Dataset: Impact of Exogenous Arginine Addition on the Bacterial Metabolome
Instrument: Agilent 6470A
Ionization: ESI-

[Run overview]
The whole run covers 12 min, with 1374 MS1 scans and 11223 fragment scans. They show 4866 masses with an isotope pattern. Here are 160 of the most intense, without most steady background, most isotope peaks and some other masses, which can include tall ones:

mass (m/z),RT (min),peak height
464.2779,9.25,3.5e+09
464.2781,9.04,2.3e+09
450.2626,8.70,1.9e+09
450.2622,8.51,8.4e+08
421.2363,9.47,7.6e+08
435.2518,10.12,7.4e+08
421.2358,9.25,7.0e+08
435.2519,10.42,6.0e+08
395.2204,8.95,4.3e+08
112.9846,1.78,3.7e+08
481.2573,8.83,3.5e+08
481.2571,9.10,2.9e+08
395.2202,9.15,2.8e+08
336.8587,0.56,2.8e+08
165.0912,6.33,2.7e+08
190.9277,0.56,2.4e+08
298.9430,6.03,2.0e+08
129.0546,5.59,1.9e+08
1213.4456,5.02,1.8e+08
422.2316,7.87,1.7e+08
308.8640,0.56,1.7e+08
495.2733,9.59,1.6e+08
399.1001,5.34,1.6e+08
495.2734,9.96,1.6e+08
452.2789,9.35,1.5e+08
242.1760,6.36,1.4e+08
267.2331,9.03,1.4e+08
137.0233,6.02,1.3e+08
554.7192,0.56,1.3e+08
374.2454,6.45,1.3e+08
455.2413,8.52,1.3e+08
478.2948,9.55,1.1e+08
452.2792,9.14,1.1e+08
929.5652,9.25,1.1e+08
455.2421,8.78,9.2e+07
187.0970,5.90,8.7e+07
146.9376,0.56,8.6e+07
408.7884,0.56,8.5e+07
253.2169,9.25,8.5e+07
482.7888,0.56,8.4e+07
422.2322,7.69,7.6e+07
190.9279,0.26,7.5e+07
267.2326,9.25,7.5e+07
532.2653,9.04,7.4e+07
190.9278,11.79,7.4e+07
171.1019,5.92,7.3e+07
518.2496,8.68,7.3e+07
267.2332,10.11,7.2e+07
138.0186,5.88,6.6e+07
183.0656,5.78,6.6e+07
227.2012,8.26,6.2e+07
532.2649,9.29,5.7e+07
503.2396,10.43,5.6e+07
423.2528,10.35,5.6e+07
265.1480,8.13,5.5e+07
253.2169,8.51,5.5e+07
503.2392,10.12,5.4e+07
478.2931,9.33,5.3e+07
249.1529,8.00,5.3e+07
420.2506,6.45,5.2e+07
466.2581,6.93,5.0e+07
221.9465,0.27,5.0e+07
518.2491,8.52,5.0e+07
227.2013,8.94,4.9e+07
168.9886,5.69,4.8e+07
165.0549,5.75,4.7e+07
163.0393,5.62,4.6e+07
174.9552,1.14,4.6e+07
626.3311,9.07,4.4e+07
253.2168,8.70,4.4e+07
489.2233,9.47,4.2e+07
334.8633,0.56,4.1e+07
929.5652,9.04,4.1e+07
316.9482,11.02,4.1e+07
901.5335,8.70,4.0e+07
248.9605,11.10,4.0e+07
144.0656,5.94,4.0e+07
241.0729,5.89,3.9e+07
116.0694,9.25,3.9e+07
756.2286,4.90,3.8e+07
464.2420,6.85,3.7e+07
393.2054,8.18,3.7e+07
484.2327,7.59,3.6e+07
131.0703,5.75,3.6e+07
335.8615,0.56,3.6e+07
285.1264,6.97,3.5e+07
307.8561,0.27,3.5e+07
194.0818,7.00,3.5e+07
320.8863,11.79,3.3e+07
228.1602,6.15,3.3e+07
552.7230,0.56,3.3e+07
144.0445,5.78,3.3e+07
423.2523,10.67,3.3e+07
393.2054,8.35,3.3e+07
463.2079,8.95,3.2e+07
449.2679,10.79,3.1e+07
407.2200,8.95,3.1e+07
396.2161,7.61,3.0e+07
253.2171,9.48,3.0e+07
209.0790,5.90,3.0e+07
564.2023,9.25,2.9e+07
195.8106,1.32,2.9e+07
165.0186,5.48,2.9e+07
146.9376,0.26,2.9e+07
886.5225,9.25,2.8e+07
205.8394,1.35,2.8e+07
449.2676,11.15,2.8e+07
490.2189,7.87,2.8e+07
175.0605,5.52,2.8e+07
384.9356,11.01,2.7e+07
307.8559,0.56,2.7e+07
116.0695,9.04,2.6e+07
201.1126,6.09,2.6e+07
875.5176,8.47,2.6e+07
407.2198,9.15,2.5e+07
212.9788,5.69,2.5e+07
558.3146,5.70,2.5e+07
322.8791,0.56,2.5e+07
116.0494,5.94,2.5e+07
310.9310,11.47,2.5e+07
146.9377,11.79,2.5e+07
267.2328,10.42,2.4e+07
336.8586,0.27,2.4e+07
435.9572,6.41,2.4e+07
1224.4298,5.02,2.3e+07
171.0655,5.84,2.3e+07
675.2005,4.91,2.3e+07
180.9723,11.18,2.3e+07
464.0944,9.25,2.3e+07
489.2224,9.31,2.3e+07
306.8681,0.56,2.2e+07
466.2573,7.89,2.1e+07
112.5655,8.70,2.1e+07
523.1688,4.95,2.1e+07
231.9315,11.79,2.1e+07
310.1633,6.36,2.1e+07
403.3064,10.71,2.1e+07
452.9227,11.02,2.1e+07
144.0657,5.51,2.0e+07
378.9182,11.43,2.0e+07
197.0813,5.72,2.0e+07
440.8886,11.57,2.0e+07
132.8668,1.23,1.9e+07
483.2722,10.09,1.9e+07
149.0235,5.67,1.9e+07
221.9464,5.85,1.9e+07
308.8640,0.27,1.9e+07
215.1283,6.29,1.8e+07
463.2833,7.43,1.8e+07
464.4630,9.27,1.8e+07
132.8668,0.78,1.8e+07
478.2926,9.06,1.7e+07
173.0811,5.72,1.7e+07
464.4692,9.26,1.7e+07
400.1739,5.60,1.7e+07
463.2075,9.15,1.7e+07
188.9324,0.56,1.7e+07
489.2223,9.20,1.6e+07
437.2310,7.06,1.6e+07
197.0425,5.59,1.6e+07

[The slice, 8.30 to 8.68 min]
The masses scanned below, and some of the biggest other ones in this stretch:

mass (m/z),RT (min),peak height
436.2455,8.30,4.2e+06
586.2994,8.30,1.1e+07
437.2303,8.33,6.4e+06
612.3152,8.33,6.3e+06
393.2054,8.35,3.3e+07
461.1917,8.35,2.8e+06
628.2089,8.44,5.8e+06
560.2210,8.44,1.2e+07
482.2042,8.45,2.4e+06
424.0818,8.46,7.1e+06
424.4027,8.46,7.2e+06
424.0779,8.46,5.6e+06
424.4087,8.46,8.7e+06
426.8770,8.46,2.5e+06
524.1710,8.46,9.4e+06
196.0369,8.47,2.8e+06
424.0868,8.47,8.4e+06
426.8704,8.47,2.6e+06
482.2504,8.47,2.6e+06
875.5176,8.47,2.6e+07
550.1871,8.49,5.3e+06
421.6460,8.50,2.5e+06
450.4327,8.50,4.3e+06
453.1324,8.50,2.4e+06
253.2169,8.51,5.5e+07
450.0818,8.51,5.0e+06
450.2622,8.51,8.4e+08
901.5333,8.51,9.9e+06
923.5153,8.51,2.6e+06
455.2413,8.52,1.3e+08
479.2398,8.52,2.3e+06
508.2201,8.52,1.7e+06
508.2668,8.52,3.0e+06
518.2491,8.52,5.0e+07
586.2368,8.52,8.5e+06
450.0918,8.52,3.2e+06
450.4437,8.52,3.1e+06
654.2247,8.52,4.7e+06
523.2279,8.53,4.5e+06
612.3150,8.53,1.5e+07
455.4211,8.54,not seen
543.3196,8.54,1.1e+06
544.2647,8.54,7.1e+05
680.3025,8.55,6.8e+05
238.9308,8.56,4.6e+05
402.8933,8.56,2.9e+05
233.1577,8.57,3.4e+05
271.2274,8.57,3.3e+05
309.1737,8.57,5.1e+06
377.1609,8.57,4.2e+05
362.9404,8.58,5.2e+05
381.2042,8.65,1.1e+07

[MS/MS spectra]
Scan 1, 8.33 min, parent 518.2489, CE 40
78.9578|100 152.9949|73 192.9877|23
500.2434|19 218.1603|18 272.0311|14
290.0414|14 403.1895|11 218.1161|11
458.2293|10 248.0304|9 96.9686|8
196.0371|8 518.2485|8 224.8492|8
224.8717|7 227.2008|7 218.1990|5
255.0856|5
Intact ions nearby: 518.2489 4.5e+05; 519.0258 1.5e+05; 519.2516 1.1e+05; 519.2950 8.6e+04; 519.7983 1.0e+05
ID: Tentatively the lipid LPS 16:0 (C22H44NO9P, [M+Na-2H]-). This ion alone may not settle the call.
Peaks:
  m/z 518.2485 C22H42NNaO9P- (precursor)
  m/z 290.0414 C8H14NNaO7P-
  m/z 227.2008 C14H27O2-
  m/z 96.9686 H2O4P-
  m/z 78.9578 O3P-

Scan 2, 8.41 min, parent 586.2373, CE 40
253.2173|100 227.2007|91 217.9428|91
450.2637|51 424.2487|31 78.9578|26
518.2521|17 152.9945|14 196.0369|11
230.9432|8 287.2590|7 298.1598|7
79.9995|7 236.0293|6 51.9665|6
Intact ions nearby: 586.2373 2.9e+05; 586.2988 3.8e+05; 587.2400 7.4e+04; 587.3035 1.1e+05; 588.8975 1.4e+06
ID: Formula candidates: C27H41NO11P- 0.21. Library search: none. The spectrum may be mixed.

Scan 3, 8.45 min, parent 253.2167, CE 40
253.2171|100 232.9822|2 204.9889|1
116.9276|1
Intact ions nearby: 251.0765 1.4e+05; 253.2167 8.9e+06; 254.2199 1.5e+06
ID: Ion formula probably C16H29O2-. May be an in-source fragment.

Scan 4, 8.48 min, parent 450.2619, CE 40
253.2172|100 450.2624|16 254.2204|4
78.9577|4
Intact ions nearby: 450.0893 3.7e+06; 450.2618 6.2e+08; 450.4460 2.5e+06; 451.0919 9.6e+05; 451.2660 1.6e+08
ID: Lipid: LPE 16:1 (C21H42NO7P, [M-H]-).
Peaks:
  m/z 450.2624 C21H41NO7P- (precursor)
  m/z 253.2172 C16H29O2-
  m/z 78.9577 O3P-

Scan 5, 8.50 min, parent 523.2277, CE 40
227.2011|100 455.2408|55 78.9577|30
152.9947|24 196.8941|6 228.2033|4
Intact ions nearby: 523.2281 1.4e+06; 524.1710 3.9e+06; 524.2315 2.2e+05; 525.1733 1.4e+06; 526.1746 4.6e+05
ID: Tentatively the lipid LPG 14:0 (C20H41O9P, [M-H+HCOONa]-). This ion alone may not settle the call.
Peaks:
  m/z 227.2011 C14H27O2-
  m/z 78.9577 O3P-

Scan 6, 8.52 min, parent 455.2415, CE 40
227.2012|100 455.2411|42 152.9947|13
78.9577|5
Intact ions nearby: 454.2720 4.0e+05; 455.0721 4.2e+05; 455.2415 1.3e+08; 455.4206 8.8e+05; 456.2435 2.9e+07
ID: Elutes with scan 5, and the two masses fit one molecule, C20H41O9P, as [M-H+HCOONa]- there and [M-H]- here. [M-H]- of LPG 14:0, C20H41O9P (rule-based lipid annotation).
Peaks:
  m/z 455.2411 C20H40O9P- (precursor)
  m/z 227.2012 C14H27O2-
  m/z 152.9947 C3H6O5P-
  m/z 78.9577 O3P-

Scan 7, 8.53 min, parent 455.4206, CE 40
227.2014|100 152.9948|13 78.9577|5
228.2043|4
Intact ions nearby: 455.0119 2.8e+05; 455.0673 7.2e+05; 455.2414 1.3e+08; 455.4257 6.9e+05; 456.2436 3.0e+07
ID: Formula candidates: C27H55N2O3- 0.26. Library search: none.

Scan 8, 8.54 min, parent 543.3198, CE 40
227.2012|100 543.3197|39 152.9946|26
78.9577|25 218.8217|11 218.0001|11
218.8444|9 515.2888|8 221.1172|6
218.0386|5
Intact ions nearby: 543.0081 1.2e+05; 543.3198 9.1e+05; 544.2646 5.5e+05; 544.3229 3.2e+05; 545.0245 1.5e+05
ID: Formula candidates: C27H48N2O7P- 0.11. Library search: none.

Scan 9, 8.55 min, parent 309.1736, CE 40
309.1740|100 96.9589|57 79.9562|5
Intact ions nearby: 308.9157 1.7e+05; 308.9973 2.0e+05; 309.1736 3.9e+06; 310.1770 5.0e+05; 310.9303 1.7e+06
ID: Likely C12-ae1s (tentative), CCCCCCCCCCCCOCCOS(=O)(=O)O or a close isomer (C14H30O5S, [M-H]-).
Peaks:
  m/z 309.1740 C14H29O5S- (precursor)
  m/z 96.9589 HO4S-

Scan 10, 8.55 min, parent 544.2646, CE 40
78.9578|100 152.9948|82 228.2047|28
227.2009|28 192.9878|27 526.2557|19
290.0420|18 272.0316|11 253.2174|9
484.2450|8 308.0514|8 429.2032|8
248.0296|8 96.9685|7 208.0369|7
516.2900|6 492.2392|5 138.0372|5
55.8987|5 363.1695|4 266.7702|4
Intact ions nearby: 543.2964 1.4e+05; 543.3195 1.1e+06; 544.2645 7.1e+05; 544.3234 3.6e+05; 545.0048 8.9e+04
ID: Probably LPS 18:1, C24H46NO9P, as [M+Na-2H]-. This ion alone may not settle the call.
Peaks:
  m/z 526.2557 C24H42NNaO8P- (H2O lost)
  m/z 363.1695 C18H29NaO4P-
  m/z 253.2174 C16H29O2-
  m/z 227.2009 C14H27O2-
  m/z 96.9685 H2O4P-
  m/z 78.9578 O3P-

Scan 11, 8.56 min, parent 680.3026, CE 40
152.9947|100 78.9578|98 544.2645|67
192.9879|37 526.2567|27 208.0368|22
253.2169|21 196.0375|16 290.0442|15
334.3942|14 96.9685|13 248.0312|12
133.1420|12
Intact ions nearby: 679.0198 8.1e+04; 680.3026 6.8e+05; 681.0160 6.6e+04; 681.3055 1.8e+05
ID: C28H52NNaO14P-; most likely C27H52NO12P as [M-H+HCOONa]-. No structure assigned. This ion alone may not settle the call.
Peaks:
  m/z 253.2169 C16H29O2-
  m/z 96.9685 H2O4P-
  m/z 78.9578 O3P-

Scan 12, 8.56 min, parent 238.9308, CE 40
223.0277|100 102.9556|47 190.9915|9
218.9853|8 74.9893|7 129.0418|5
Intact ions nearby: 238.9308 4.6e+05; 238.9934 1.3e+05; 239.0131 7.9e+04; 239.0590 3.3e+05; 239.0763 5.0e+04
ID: Reads as salt cluster ion (C3H3O6ClNa3-). A better scan would help confirm this. The spectrum may be mixed.

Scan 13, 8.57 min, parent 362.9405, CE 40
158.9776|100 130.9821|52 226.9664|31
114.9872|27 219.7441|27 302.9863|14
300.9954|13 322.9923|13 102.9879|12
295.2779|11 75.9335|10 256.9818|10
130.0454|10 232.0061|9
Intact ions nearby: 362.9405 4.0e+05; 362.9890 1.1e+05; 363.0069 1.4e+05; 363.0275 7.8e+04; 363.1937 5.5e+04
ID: Reads as inorganic or metal-containing ion.

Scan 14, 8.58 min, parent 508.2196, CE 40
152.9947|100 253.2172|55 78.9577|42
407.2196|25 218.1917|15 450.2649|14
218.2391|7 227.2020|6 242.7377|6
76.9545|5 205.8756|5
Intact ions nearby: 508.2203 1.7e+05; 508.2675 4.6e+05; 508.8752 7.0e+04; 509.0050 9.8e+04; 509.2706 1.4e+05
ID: Formula candidates: C23H40ClNO7P- 0.19. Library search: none. The spectrum may be mixed.

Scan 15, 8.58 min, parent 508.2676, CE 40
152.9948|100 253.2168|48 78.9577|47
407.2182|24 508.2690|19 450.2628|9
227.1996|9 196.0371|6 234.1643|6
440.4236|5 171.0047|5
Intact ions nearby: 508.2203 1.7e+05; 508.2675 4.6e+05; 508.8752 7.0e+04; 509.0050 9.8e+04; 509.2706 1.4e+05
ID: Probably LPS 17:1, C23H44NO9P, as [M-H]-. The spectrum may be mixed.
Peaks:
  m/z 508.2690 C23H43NO9P- (precursor)
  m/z 407.2182 C19H36O7P-
  m/z 253.2168 C16H29O2-
  m/z 227.1996 C14H27O2-
  m/z 171.0047 C3H8O6P-
  m/z 152.9948 C3H6O5P-
  m/z 78.9577 O3P-

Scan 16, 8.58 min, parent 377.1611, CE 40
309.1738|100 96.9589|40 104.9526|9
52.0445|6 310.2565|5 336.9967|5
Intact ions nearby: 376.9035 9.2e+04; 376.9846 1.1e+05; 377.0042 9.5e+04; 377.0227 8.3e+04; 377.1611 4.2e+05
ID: Comes out with scan 9, and the two masses fit one molecule, C14H30O5S, as [M-H]- there and [M-H+HCOONa]- here. Tentatively C12-ae1s (tentative), CCCCCCCCCCCCOCCOS(=O)(=O)O or a related isomer (C14H30O5S, [M-H+HCOONa]-). This ion alone may not settle the call.
Peaks:
  m/z 309.1738 C14H29O5S- (CHNaO2 lost)
  m/z 96.9589 HO4S-

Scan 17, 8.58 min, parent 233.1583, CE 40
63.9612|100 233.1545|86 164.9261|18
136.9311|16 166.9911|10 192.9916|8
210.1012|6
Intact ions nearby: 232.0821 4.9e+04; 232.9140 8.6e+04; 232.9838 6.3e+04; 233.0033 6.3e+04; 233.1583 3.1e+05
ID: Formula candidates: C12H25O2S- 0.20. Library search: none.

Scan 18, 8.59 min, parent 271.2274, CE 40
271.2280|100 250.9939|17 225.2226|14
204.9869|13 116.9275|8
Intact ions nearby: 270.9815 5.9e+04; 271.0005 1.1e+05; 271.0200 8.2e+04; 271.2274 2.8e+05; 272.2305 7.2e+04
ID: Ion formula probably C16H31O3-.

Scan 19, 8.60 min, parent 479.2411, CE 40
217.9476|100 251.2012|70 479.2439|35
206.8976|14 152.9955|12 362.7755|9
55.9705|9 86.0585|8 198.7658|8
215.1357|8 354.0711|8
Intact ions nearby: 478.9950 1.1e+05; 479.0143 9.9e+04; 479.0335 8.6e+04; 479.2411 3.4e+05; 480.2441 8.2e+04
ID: Ion formula probably C22H40O9P-. A better scan would help confirm this.

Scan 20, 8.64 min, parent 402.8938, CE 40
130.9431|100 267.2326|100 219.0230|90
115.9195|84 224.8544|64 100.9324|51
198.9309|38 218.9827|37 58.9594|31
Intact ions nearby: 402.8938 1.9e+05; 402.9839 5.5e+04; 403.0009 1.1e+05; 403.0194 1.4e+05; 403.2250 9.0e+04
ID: Reads as inorganic or metal-containing ion. The spectrum may be mixed.

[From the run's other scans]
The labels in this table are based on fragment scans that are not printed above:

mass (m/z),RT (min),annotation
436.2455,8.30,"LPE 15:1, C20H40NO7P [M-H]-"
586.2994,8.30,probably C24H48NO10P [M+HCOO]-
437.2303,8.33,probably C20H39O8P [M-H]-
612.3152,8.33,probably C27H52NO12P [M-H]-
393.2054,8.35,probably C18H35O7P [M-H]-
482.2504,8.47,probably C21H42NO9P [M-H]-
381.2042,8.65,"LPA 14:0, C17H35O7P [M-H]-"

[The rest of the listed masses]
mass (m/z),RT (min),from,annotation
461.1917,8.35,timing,probably [M-H+HCOONa]- of the molecule that gives 393.2054 (C18H35O7P)
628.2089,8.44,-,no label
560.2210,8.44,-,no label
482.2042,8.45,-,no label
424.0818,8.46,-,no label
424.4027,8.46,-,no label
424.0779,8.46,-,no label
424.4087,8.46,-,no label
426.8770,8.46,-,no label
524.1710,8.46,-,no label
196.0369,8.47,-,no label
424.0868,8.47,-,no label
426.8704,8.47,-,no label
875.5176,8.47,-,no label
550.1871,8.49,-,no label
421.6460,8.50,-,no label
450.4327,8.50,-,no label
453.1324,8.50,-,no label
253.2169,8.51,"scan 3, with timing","C16H29O2-, probably an in-source fragment of the molecule that gives 450.2622 (LPE 16:1)"
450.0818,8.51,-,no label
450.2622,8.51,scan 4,"LPE 16:1, C21H42NO7P [M-H]-"
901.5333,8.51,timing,probably [2M-H]- of the molecule that gives 450.2622 (LPE 16:1)
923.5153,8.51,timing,probably [2M+Na-2H]- of the molecule that gives 450.2622 (LPE 16:1)
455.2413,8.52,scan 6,"LPG 14:0, C20H41O9P [M-H]-"
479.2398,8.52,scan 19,tentatively C22H40O9P-
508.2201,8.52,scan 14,no label
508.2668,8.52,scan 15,"likely LPS 17:1, C23H44NO9P [M-H]- (the spectrum may be mixed)"
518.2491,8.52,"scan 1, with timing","tentatively LPS 16:0, C22H44NO9P [M+Na-2H]-, though it may just be [M-H+HCOONa]- of the molecule that gives 450.2622 (LPE 16:1)"
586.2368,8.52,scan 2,no label
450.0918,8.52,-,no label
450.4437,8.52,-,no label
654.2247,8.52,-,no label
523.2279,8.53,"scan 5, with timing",probably [M-H+HCOONa]- of the molecule that gives 455.2413 (LPG 14:0)
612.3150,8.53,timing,probably [M-H]- of the molecule that gives 680.3025 (C27H52NO12P)
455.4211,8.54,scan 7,no label
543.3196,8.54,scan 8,no label
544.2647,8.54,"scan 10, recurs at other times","likely LPS 18:1, C24H46NO9P [M+Na-2H]- (perhaps background, or a peak's tail)"
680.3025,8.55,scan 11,probably C27H52NO12P [M-H+HCOONa]-
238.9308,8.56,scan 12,probably a salt cluster ion
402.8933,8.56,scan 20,probably an inorganic or metal-containing ion
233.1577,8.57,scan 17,no label
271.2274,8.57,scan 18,tentatively C16H31O3-
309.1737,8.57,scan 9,"likely C12-ae1s (tentative) or an isomer, C14H30O5S [M-H]-, usually a lab contaminant"
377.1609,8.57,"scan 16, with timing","probably [M-H+HCOONa]- of the molecule that gives 309.1737 (likely C12-ae1s (tentative) or an isomer), usually a lab contaminant"
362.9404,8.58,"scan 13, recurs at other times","probably an inorganic or metal-containing ion (perhaps background, or a peak's tail)"

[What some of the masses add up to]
- At 8.35 min, 2 masses probably come from one molecule, C18H35O7P: 393.2054 [M-H]- and 461.1917 [M-H+HCOONa]-.
- At 8.51 min, 4 masses probably come from one molecule, LPE 16:1 (C21H42NO7P): 450.2622 [M-H]-, 901.5333 [2M-H]-, 923.5153 [2M+Na-2H]- and 253.2169 fragment.
- At 8.52 min, 2 masses probably come from one molecule, LPG 14:0 (C20H41O9P): 455.2413 [M-H]- and 523.2279 [M-H+HCOONa]-.
- At 8.55 min, 2 masses probably come from one molecule, C27H52NO12P: 680.3025 [M-H+HCOONa]- and 612.3150 [M-H]-.
- At 8.57 min, 2 masses probably come from one molecule, likely C12-ae1s (tentative) or an isomer (C14H30O5S), usually a lab contaminant: 309.1737 [M-H]- and 377.1609 [M-H+HCOONa]-.